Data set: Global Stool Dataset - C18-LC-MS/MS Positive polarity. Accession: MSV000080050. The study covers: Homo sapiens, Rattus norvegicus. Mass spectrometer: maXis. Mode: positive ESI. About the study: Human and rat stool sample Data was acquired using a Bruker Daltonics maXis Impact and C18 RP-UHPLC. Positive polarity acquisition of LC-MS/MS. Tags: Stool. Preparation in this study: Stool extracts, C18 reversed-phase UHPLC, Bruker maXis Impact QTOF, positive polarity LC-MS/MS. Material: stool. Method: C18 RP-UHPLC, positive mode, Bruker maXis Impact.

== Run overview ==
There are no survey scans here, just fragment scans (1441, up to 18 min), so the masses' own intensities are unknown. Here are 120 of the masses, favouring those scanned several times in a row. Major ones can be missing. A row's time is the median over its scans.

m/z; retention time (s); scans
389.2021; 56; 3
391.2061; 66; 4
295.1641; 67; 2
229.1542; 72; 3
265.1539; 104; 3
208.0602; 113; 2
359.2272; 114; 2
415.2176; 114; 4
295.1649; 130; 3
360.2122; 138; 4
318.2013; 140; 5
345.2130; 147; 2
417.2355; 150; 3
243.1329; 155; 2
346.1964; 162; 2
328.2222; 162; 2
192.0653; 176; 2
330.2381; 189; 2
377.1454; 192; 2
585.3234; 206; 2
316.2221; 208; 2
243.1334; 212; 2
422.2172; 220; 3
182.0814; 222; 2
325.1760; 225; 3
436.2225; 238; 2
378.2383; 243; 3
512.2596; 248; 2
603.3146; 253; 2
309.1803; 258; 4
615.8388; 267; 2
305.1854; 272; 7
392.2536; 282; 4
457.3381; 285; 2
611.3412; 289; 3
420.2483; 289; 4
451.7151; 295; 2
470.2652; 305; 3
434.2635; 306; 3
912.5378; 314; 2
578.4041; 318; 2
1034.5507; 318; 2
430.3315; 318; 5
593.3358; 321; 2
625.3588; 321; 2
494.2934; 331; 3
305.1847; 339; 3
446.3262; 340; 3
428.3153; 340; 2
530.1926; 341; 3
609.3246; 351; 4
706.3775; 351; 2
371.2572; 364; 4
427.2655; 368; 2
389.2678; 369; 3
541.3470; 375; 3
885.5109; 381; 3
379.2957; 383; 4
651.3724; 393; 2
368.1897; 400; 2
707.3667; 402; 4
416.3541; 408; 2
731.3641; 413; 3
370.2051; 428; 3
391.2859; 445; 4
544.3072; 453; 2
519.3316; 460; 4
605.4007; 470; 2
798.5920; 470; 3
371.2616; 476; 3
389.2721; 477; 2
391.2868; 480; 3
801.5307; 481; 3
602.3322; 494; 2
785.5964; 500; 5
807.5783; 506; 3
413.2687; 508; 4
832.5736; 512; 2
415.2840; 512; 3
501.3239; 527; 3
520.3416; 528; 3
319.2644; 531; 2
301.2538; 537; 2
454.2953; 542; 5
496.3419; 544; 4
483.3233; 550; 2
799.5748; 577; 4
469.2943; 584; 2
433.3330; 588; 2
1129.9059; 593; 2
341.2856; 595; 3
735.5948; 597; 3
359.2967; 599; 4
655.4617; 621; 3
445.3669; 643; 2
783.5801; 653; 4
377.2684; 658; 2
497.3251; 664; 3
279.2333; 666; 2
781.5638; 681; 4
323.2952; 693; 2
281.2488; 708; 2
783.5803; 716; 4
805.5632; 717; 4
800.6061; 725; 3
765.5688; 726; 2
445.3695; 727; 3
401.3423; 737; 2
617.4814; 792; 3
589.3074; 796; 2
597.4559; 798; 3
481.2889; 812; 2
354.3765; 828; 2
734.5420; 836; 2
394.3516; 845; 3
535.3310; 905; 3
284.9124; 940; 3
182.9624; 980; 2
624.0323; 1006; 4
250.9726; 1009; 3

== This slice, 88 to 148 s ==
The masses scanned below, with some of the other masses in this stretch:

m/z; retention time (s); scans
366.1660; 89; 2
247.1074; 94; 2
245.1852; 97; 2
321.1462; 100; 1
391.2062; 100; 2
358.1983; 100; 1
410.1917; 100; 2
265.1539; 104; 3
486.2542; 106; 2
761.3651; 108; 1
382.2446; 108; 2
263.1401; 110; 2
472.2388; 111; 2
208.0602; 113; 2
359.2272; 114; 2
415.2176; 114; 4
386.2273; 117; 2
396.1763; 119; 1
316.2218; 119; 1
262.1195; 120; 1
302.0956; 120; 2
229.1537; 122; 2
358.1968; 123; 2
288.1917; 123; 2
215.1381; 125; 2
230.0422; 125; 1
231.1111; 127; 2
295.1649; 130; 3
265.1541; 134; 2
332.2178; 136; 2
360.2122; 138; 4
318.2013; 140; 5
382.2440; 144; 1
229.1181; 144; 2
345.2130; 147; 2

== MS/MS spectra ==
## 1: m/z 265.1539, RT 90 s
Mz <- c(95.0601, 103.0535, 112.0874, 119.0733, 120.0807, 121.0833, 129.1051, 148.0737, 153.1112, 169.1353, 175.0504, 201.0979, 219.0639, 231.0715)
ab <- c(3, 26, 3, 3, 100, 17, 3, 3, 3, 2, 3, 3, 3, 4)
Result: Tentatively Phenylalanylvaline, CC(C)C(NC(=O)C(N)Cc1ccccc1)C(=O)O or a related isomer (C14H20N2O3, [M+H]+). Confidence 0.63. Likely class: Carboxylic acids and derivatives.
Fragment ions:
120.0807 C8H10N+
103.0535 C8H7+

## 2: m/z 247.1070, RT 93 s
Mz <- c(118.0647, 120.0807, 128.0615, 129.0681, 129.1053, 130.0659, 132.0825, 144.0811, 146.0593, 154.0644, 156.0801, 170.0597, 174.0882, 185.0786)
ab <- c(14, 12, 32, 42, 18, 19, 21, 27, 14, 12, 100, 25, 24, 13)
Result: C13H15N2O3+; most likely C13H14N2O3 as [M+H]+. No structure assigned. Confidence 0.91.
Structure candidates for C13H14N2O3 [M+H]+, most likely first:
38% O=C(O)C1Cc2c([nH]c3ccccc23)C(CO)N1
4% 3-(2-acetyl-1H-indol-3-yl)-2-aminopropanoic acid, CC(=O)c1[nH]c2ccccc2c1CC(N)C(=O)O
3% 3-(3-acetylindol-3-yl)-2-aminopropanoic acid, CC(=O)C1(CC(N)C(=O)O)C=Nc2ccccc21
55% not listed
Fragment ions:
170.0597 C11H8NO+ (C2H7NO2 lost)
156.0801 C11H10N+ (C2H5NO3 lost)
154.0644 C11H8N+ (C2H7NO3 lost)
146.0593 C9H8NO+
144.0811 C10H10N+
132.0825 C9H10N+
130.0659 C9H8N+
120.0807 C8H10N+
118.0647 C8H8N+

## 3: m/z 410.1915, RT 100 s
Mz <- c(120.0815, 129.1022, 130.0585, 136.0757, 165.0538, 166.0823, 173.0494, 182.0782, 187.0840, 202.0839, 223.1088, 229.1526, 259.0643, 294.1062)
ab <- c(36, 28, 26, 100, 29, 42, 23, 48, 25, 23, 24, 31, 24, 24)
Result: Ion formula probably C19H28N3O7+. This spectrum alone may not be enough to confirm it. Confidence 0.58.
Structure candidates for C19H27N3O7 [M+H]+, most likely first:
13% Leu-Asp-Tyr, CC(C)CC(N)C(=O)NC(CC(=O)O)C(=O)NC(Cc1ccc(O)cc1)C(=O)O
7% Ile-Asp-Tyr, CCC(C)C(N)C(=O)NC(CC(=O)O)C(=O)NC(Cc1ccc(O)cc1)C(=O)O
80% not listed
Fragment ions:
294.1062 C13H16N3O5+
229.1526 C11H21N2O3+
223.1088 C11H15N2O3+
202.0839 C7H12N3O4+
182.0782 C4H12N3O5+
166.0823 C4H12N3O4+
165.0538 C9H9O3+
136.0757 C8H10NO+
129.1022 C6H13N2O+
120.0815 C8H10N+

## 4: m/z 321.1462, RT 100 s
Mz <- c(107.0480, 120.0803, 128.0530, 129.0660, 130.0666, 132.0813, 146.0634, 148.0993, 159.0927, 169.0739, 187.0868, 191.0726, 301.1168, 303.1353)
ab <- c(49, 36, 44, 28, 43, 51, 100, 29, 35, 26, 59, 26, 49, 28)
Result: Neutral losses: H2O to 303.1353, C6H10O5 to 159.0927.

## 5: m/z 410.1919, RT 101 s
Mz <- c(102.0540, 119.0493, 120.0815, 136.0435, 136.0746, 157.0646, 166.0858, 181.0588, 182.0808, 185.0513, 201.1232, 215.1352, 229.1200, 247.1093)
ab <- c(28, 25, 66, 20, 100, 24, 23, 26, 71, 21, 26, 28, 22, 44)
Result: Fragments with one fitting formula: 120.0815 C8H10N+, 102.0540 C4H8NO2+.

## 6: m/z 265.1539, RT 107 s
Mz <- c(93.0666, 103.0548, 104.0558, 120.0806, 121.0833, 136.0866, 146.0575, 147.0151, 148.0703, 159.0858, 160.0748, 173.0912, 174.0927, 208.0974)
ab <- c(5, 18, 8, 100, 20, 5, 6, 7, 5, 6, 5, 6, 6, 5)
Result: C14H21N2O3+; most likely C14H20N2O3 as [M+H]+. No structure assigned. Confidence 0.80. Likely class: Carboxylic acids and derivatives.
Fragment ions:
208.0974 C11H14NO3+ (C3H7N lost)
174.0927 C11H12NO+ (C3H9NO2 lost)
173.0912 C7H13N2O3+ (C7H8 lost)
160.0748 C10H10NO+
120.0806 C8H10N+
103.0548 C8H7+
93.0666 C2H9N2O2+

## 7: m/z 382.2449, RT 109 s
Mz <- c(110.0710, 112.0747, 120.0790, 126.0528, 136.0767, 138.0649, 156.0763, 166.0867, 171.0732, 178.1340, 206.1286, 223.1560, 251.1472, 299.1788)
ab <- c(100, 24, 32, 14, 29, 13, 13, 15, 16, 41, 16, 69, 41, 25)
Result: Ion formula probably C18H32N5O4+. Confidence 0.56.
Structure candidates for C18H31N5O4 [M+H]+, most likely first:
15% CC(C)CC(NC(=O)C(CC(C)C)NC(=O)C(N)Cc1cnc[nH]1)C(=O)O
11% CCC(C)C(NC(=O)C(NC(=O)C(N)Cc1cnc[nH]1)C(C)CC)C(=O)O
10% CC(C)CC(N)C(=O)NC(Cc1cnc[nH]1)C(=O)NC(CC(C)C)C(=O)O
4% CCC(C)C(NC(=O)C(N)Cc1cnc[nH]1)C(=O)NC(CC(C)C)C(=O)O
4% CCC(C)C(NC(=O)C(Cc1cnc[nH]1)NC(=O)C(N)CC(C)C)C(=O)O
56% not listed
Fragment ions:
223.1560 C11H19N4O+
206.1286 C11H16N3O+
178.1340 C10H16N3+
166.0867 C9H12NO2+
156.0763 C6H10N3O2+
138.0649 C6H8N3O+
136.0767 C8H10NO+
110.0710 C5H8N3+

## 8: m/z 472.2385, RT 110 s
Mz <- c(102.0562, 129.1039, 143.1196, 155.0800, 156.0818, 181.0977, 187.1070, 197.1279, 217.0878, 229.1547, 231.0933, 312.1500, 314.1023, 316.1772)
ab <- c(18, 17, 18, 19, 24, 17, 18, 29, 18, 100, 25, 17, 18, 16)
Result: Fragments with one fitting formula: 102.0562 C4H8NO2+.

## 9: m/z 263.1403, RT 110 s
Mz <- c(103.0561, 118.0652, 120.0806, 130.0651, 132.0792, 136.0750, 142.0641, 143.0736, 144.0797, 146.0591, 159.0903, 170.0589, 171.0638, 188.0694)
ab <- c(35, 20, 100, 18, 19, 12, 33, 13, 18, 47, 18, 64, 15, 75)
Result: C14H19N2O3+; most likely C14H18N2O3 as [M+H]+. No structure assigned. A better scan would help confirm this. Confidence 0.74.
Fragment ions:
188.0694 C11H10NO2+ (C3H9NO lost)
170.0589 C11H8NO+
159.0903 C10H11N2+
146.0591 C9H8NO+
144.0797 C10H10N+
142.0641 C10H8N+
136.0750 C8H10NO+
130.0651 C9H8N+
120.0806 C8H10N+
118.0652 C8H8N+
103.0561 C8H7+

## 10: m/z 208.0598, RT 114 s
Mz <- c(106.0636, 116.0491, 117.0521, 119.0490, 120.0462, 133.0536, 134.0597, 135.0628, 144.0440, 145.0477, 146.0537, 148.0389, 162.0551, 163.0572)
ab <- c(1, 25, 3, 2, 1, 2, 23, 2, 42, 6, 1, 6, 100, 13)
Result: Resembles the [M+H]+ spectrum of 2-oxo-1,2,3,4-tetrahydroquinoline-4-carboxylic acid (O=C1CC(C(=O)O)c2ccccc2N1, m/z 192.0655); the precursor differs by +O. Ion C10H10NO4+, neutral C10H9NO4. Reads as an extra oxygen (hydroxylated or oxidized form). Treat the relationship as a lead only.
Fragment ions:
162.0551 C9H8NO2+ (CH2O2 lost)
148.0389 C8H6NO2+ (C2H4O2 lost)
144.0440 C9H6NO+ (CH2O2 + H2O lost)
134.0597 C8H8NO+ (C2H2O3 lost)
120.0462 C7H6NO+ (C3H4O3 lost)
119.0490 C8H7O+ (C2H3NO3 lost)

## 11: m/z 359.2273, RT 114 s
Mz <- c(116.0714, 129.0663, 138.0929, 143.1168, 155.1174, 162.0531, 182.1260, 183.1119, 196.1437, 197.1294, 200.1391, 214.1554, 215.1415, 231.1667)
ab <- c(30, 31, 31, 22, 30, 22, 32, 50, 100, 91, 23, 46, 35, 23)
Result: Ion formula probably C16H31N4O5+. This spectrum alone may not be enough to confirm it. Confidence 0.59.
Fragment ions:
214.1554 C10H20N3O2+
200.1391 C9H18N3O2+
197.1294 C10H17N2O2+
196.1437 C10H18N3O+
183.1119 C9H15N2O2+
155.1174 C8H15N2O+
143.1168 C7H15N2O+
138.0929 C8H12NO+
129.0663 C5H9N2O2+
116.0714 C5H10NO2+

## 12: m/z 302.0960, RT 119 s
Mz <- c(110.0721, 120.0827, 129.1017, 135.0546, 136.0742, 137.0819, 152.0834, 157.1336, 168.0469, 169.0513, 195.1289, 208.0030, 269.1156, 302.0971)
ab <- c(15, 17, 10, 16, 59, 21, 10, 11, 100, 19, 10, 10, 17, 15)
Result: Tentatively Cc1c[nH]c(CSc2nc3ccc(O)cc3[nH]2)c(C)c1=O (C15H15N3O2S, [M+H]+). Confidence 0.53. Likely class: Benzimidazoles. A better scan would help confirm this.
Structure candidates for C15H15N3O2S [M+H]+, most likely first:
53% Cc1c[nH]c(CSc2nc3ccc(O)cc3[nH]2)c(C)c1=O
3% COc1ccnc(CSc2nc3c(O)cccc3[nH]2)c1C (in silico)
44% not listed
Fragment ions:
302.0971 precursor
168.0469 C8H10NOS+
136.0742 C8H10NO+
135.0546 C7H7N2O+
110.0721 C5H8N3+

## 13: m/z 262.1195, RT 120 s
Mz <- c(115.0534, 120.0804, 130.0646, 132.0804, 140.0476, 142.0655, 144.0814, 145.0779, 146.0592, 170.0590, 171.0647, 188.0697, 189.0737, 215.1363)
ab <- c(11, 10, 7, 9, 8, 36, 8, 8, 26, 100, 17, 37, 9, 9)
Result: C13H16N3O3+; most likely C13H15N3O3 as [M+H]+. No structure assigned. Confidence 0.80. Likely class: Carboxylic acids and derivatives.
Structure candidates for C13H15N3O3 [M+H]+, most likely first:
49% Glycyl-tryptophan, NCC(=O)NC(Cc1c[nH]c2ccccc12)C(=O)O
51% not listed
Fragment ions:
188.0697 C11H10NO2+ (C2H6N2O lost)
170.0590 C11H8NO+ (C2H8N2O2 lost)
146.0592 C9H8NO+
145.0779 C9H9N2+
144.0814 C10H10N+
142.0655 C10H8N+
132.0804 C9H10N+
130.0646 C9H8N+
120.0804 C8H10N+
115.0534 C9H7+

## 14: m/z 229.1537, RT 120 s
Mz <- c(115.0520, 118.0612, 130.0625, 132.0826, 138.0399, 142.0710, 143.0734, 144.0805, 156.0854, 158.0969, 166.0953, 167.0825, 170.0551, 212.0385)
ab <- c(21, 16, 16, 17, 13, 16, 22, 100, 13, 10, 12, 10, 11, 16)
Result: Tentative formulas, best first: C11H21N2O3+, score 0.12.

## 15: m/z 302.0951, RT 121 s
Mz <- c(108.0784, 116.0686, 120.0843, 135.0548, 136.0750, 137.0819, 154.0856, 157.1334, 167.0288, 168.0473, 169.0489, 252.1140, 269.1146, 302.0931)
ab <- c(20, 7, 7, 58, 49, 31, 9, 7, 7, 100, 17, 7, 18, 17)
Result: Tentatively Cc1c[nH]c(CSc2nc3ccc(O)cc3[nH]2)c(C)c1=O (C15H15N3O2S, [M+H]+). Confidence 0.53. Likely class: Benzimidazoles.
Structure candidates for C15H15N3O2S [M+H]+, most likely first:
53% Cc1c[nH]c(CSc2nc3ccc(O)cc3[nH]2)c(C)c1=O
4% COc1ccnc(CSc2nc3c(O)cccc3[nH]2)c1C (in silico)
43% not listed
Fragment ions:
302.0931 precursor
252.1140 C15H14N3O+ (H2OS lost)
168.0473 C8H10NOS+
167.0288 C7H7N2OS+
154.0856 C8H12NO2+
136.0750 C8H10NO+
135.0548 C7H7N2O+

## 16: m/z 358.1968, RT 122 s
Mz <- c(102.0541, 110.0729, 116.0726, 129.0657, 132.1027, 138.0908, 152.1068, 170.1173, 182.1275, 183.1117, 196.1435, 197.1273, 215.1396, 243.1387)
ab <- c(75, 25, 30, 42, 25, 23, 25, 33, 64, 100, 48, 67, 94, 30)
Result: Ion formula probably C16H28N3O6+. A better scan would help confirm this. Confidence 0.54.
Fragment ions:
215.1396 C10H19N2O3+
197.1273 C10H17N2O2+
196.1435 C10H18N3O+
183.1117 C9H15N2O2+
182.1275 C9H16N3O+
170.1173 C9H16NO2+
152.1068 C9H14NO+
138.0908 C8H12NO+
132.1027 C6H14NO2+
129.0657 C5H9N2O2+
116.0726 C5H10NO2+
102.0541 C4H8NO2+

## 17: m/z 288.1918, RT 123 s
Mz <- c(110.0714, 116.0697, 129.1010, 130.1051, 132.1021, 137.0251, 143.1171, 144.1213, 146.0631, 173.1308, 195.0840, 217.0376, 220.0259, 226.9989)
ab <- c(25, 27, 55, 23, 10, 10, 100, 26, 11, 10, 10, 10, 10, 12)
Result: Ion formula probably C13H26N3O4+. Confidence 0.57.
Fragment ions:
173.1308 C8H17N2O2+
143.1171 C7H15N2O+
137.0251 C7H5O3+
132.1021 C6H14NO2+
129.1010 C6H13N2O+
116.0697 C5H10NO2+
110.0714 C5H8N3+

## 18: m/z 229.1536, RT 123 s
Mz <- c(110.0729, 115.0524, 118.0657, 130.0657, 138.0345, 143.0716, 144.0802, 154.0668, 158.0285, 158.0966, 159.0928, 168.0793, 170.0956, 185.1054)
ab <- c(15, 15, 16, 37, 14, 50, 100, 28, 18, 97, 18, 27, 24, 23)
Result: Tentative formulas, best first: C11H21N2O3+, score 0.09.

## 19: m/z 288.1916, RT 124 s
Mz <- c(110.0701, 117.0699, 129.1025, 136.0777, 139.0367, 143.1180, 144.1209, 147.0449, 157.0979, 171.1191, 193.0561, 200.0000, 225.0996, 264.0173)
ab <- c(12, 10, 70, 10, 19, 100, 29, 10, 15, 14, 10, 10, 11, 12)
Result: C13H26N3O4+; most likely C13H25N3O4 as [M+H]+. No structure assigned. A better scan would help confirm this. Confidence 0.84.
Fragment ions:
157.0979 C7H13N2O2+
147.0449 C9H7O2+
143.1180 C7H15N2O+
136.0777 C8H10NO+
129.1025 C6H13N2O+
117.0699 C9H9+
110.0701 C5H8N3+

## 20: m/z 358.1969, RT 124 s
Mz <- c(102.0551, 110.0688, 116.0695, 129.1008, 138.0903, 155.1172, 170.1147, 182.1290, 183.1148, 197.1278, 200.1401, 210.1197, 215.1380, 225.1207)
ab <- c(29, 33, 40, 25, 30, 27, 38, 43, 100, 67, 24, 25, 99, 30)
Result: Ion formula probably C16H28N3O6+. A better scan would help confirm this. Confidence 0.75.
Fragment ions:
215.1380 C10H19N2O3+
200.1401 C9H18N3O2+
197.1278 C10H17N2O2+
183.1148 C9H15N2O2+
182.1290 C9H16N3O+
155.1172 C8H15N2O+
138.0903 C8H12NO+
129.1008 C6H13N2O+
116.0695 C5H10NO2+
102.0551 C4H8NO2+

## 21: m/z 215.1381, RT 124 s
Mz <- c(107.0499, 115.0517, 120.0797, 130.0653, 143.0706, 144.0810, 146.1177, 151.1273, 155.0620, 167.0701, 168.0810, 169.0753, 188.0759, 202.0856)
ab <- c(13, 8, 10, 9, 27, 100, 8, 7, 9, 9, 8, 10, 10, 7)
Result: Tentative formulas, best first: C10H19N2O3+, score 0.11.

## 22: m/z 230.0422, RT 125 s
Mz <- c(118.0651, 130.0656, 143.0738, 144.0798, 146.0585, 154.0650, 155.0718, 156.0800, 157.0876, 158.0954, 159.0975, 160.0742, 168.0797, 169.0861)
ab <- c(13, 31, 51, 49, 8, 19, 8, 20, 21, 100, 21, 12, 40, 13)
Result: Ion formula probably C10H9NNaO4+. Another ion of the same compound would help confirm this. Much of the strong signal is not assigned to this ion.

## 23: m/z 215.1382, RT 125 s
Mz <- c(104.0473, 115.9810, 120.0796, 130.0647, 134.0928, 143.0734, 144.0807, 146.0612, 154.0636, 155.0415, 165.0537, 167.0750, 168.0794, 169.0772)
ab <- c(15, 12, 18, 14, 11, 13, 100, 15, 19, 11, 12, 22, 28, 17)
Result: Tentative formulas, best first: C10H19N2O3+, score 0.11.

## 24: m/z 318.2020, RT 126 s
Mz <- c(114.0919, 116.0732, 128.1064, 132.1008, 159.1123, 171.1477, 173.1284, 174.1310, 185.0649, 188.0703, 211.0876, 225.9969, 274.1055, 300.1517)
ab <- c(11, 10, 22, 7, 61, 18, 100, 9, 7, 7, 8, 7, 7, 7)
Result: Ion formula probably C14H28N3O5+. A better scan would help confirm this. Confidence 0.70.
Fragment ions:
173.1284 C8H17N2O2+
171.1477 C9H19N2O+
159.1123 C7H15N2O2+
132.1008 C6H14NO2+
128.1064 C7H14NO+
114.0919 C6H12NO+

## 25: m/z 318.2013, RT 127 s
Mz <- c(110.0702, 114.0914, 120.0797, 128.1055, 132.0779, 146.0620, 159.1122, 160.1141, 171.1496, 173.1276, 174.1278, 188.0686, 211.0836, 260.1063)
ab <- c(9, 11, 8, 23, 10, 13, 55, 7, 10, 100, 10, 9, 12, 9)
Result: Ion formula probably C14H28N3O5+. A better scan would help confirm this. Confidence 0.56.
Fragment ions:
174.1278 C12H16N+
173.1276 C8H17N2O2+
171.1496 C9H19N2O+
159.1122 C7H15N2O2+
146.0620 C9H8NO+
132.0779 C4H10N3O2+
128.1055 C7H14NO+
120.0797 C8H10N+
114.0914 C6H12NO+
110.0702 C5H8N3+

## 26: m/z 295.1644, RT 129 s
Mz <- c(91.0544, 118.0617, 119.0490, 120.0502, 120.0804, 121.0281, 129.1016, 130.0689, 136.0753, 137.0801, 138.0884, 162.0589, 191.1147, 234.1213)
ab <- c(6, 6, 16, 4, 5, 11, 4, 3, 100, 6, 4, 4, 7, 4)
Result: C15H23N2O4+; most likely C15H22N2O4 as [M+H]+. No structure assigned. Confidence 0.87. Likely class: Carboxylic acids and derivatives.
Fragment ions:
136.0753 C8H10NO+
121.0281 C7H5O2+
120.0804 C8H10N+
119.0490 C8H7O+
91.0544 C7H7+

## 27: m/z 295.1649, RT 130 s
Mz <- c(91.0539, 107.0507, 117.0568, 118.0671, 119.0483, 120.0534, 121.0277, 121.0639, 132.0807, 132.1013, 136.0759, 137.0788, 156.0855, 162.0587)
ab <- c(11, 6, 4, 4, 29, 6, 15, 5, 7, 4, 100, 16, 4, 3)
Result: [M+H]+ of C15H22N2O4; probably H-Tyr-Leu-OH, CC(C)CC(NC(=O)C(N)Cc1ccc(O)cc1)C(=O)O or a near isomer. Confidence 0.89. Likely class: Carboxylic acids and derivatives.
Structure candidates for C15H22N2O4 [M+H]+, most likely first:
38% H-Tyr-Leu-OH, CC(C)CC(NC(=O)C(N)Cc1ccc(O)cc1)C(=O)O
9% H-Tyr-Ile-OH, CCC(C)C(NC(=O)C(N)Cc1ccc(O)cc1)C(=O)O
53% not listed
Fragment ions:
136.0759 C8H10NO+
132.0807 C9H10N+
121.0639 C8H9O+
121.0277 C7H5O2+
119.0483 C8H7O+
107.0507 C7H7O+
91.0539 C7H7+

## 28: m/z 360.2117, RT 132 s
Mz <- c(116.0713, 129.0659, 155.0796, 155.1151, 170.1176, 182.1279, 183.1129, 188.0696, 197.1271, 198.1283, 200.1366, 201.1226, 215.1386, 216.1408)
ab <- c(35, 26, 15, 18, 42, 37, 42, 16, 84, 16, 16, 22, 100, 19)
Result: C16H30N3O6+; most likely C16H29N3O6 as [M+H]+. No structure assigned. Confidence 0.89.
Fragment ions:
215.1386 C10H19N2O3+
201.1226 C9H17N2O3+
197.1271 C10H17N2O2+
188.0696 C11H10NO2+
183.1129 C9H15N2O2+
182.1279 C9H16N3O+
170.1176 C9H16NO2+
129.0659 C5H9N2O2+
116.0713 C5H10NO2+

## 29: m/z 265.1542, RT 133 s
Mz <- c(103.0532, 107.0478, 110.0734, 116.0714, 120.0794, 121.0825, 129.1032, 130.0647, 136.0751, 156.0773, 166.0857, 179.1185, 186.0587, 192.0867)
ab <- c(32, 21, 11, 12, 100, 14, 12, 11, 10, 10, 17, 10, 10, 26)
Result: Ion formula probably C14H21N2O3+. Confidence 0.55.
Fragment ions:
179.1185 C10H15N2O+ (C4H6O2 lost)
166.0857 C9H12NO2+ (C5H9NO lost)
136.0751 C8H10NO+
130.0647 C9H8N+
129.1032 C6H13N2O+
120.0794 C8H10N+
116.0714 C5H10NO2+
107.0478 C7H7O+
103.0532 C8H7+

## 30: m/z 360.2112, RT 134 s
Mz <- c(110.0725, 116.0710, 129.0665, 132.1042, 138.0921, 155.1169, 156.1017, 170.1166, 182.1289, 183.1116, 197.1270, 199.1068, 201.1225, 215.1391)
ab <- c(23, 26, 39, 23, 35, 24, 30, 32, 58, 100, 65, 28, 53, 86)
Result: C16H30N3O6+; most likely C16H29N3O6 as [M+H]+. No structure assigned. Confidence 0.90.
Fragment ions:
215.1391 C10H19N2O3+
201.1225 C9H17N2O3+
199.1068 C9H15N2O3+
197.1270 C10H17N2O2+
183.1116 C9H15N2O2+
182.1289 C9H16N3O+
170.1166 C9H16NO2+
156.1017 C8H14NO2+
155.1169 C8H15N2O+
138.0921 C8H12NO+
129.0665 C5H9N2O2+
116.0710 C5H10NO2+
110.0725 C5H8N3+

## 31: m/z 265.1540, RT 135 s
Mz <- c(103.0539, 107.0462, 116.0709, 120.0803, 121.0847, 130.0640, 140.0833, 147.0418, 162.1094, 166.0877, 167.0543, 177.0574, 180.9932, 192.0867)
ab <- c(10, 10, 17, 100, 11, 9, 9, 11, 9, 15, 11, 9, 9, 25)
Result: C14H21N2O3+; most likely C14H20N2O3 as [M+H]+. No structure assigned. A better scan would help confirm this. Confidence 0.76.
Fragment ions:
166.0877 C9H12NO2+ (C5H9NO lost)
130.0640 C9H8N+
120.0803 C8H10N+
116.0709 C5H10NO2+
107.0462 C2H7N2O3+
103.0539 C8H7+

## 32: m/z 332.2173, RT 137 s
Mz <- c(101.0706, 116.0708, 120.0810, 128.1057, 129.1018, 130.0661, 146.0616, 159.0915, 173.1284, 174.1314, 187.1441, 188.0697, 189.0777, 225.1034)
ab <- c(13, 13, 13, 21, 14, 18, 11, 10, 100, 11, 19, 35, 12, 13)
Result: C15H30N3O5+; most likely C15H29N3O5 as [M+H]+. No structure assigned. Confidence 0.91.
Structure candidates for C15H29N3O5 [M+H]+, most likely first:
12% Thr-Val-Leu, CC(C)CC(NC(=O)C(NC(=O)C(N)C(C)O)C(C)C)C(=O)O
7% Thr-Val-Ile, CCC(C)C(NC(=O)C(NC(=O)C(N)C(C)O)C(C)C)C(=O)O
81% not listed
Fragment ions:
189.0777 C8H13O5+
187.1441 C9H19N2O2+
173.1284 C8H17N2O2+
159.0915 C10H11N2+
146.0616 C9H8NO+
130.0661 C9H8N+
129.1018 C6H13N2O+
128.1057 C7H14NO+
120.0810 C8H10N+
116.0708 C5H10NO2+
101.0706 C4H9N2O+

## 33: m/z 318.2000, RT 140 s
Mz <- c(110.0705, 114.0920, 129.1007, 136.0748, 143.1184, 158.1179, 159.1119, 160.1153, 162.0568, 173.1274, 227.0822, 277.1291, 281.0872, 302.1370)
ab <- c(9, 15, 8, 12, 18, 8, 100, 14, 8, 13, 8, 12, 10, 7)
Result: Ion formula probably C14H28N3O5+. A better scan would help confirm this. Confidence 0.70.
Fragment ions:
173.1274 C8H17N2O2+
162.0568 C9H8NO2+
159.1119 C7H15N2O2+
158.1179 C8H16NO2+
143.1184 C7H15N2O+
136.0748 C8H10NO+
129.1007 C6H13N2O+
114.0920 C6H12NO+
110.0705 C5H8N3+

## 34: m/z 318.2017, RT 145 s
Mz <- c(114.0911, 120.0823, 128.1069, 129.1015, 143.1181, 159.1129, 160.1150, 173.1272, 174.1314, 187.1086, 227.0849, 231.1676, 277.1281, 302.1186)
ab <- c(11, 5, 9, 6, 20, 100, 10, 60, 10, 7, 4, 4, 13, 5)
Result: Ion formula probably C14H28N3O5+. Confidence 0.56.
Structure candidates for C14H27N3O5 [M+H]+, most likely first:
5% Ser-Val-Ile, CCC(C)C(NC(=O)C(NC(=O)C(N)CO)C(C)C)C(=O)O
4% Leu-Ser-Val, CC(C)CC(N)C(=O)NC(CO)C(=O)NC(C(=O)O)C(C)C
3% Ser-Val-Leu, CC(C)CC(NC(=O)C(NC(=O)C(N)CO)C(C)C)C(=O)O
88% not listed
Fragment ions:
187.1086 C8H15N2O3+
173.1272 C8H17N2O2+
159.1129 C7H15N2O2+
143.1181 C7H15N2O+
129.1015 C6H13N2O+
128.1069 C7H14NO+
120.0823 C8H10N+
114.0911 C6H12NO+

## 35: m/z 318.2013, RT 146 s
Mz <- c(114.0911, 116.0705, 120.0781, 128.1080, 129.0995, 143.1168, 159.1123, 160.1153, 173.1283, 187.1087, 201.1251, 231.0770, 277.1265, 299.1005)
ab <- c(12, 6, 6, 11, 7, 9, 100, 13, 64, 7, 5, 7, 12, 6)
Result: Ion formula probably C14H28N3O5+. A better scan would help confirm this. Confidence 0.77.
Structure candidates for C14H27N3O5 [M+H]+, most likely first:
14% Ser-Leu-Val, CC(C)CC(NC(=O)C(N)CO)C(=O)NC(C(=O)O)C(C)C
7% Leu-Ser-Val, CC(C)CC(N)C(=O)NC(CO)C(=O)NC(C(=O)O)C(C)C
5% Ser-Ile-Val, CCC(C)C(NC(=O)C(N)CO)C(=O)NC(C(=O)O)C(C)C
74% not listed
Fragment ions:
201.1251 C9H17N2O3+
187.1087 C8H15N2O3+
173.1283 C8H17N2O2+
159.1123 C7H15N2O2+
143.1168 C7H15N2O+
128.1080 C7H14NO+
120.0781 C3H10N3O2+
116.0705 C5H10NO2+
114.0911 C6H12NO+

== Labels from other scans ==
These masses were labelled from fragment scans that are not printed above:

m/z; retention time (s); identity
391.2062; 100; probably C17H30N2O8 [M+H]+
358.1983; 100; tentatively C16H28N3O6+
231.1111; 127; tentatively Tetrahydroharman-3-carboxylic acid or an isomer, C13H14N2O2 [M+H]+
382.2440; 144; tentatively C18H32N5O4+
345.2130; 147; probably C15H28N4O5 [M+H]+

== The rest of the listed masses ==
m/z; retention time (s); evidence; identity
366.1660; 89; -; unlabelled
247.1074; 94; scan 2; probably C13H14N2O3 [M+H]+
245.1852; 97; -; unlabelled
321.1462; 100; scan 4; unlabelled
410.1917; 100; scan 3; tentatively C19H28N3O7+
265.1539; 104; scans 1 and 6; tentatively Phenylalanylvaline or an isomer, C14H20N2O3 [M+H]+
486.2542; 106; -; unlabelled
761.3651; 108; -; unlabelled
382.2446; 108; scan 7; tentatively C18H32N5O4+
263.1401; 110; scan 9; probably C14H18N2O3 [M+H]+
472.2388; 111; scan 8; unlabelled
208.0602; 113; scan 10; probably C10H9NO4 [M+H]+
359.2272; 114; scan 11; tentatively C16H31N4O5+
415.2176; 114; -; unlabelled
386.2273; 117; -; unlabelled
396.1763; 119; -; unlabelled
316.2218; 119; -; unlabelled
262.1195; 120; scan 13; probably C13H15N3O3 [M+H]+
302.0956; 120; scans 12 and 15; tentatively Cc1c[nH]c(CSc2nc3ccc(O)cc3[nH]2)c(C)c1=O, C15H15N3O2S [M+H]+
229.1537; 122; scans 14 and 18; unlabelled
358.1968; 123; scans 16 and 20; tentatively C16H28N3O6+
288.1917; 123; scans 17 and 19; probably C13H25N3O4 [M+H]+
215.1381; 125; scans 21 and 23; unlabelled
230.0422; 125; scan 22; tentatively C10H9NNaO4+ (the spectrum may be mixed)
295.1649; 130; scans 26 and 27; likely H-Tyr-Leu-OH or an isomer, C15H22N2O4 [M+H]+
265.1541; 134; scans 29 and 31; probably C14H20N2O3 [M+H]+
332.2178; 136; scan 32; probably C15H29N3O5 [M+H]+
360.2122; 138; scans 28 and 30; probably C16H29N3O6 [M+H]+
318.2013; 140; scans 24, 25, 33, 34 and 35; tentatively C14H28N3O5+
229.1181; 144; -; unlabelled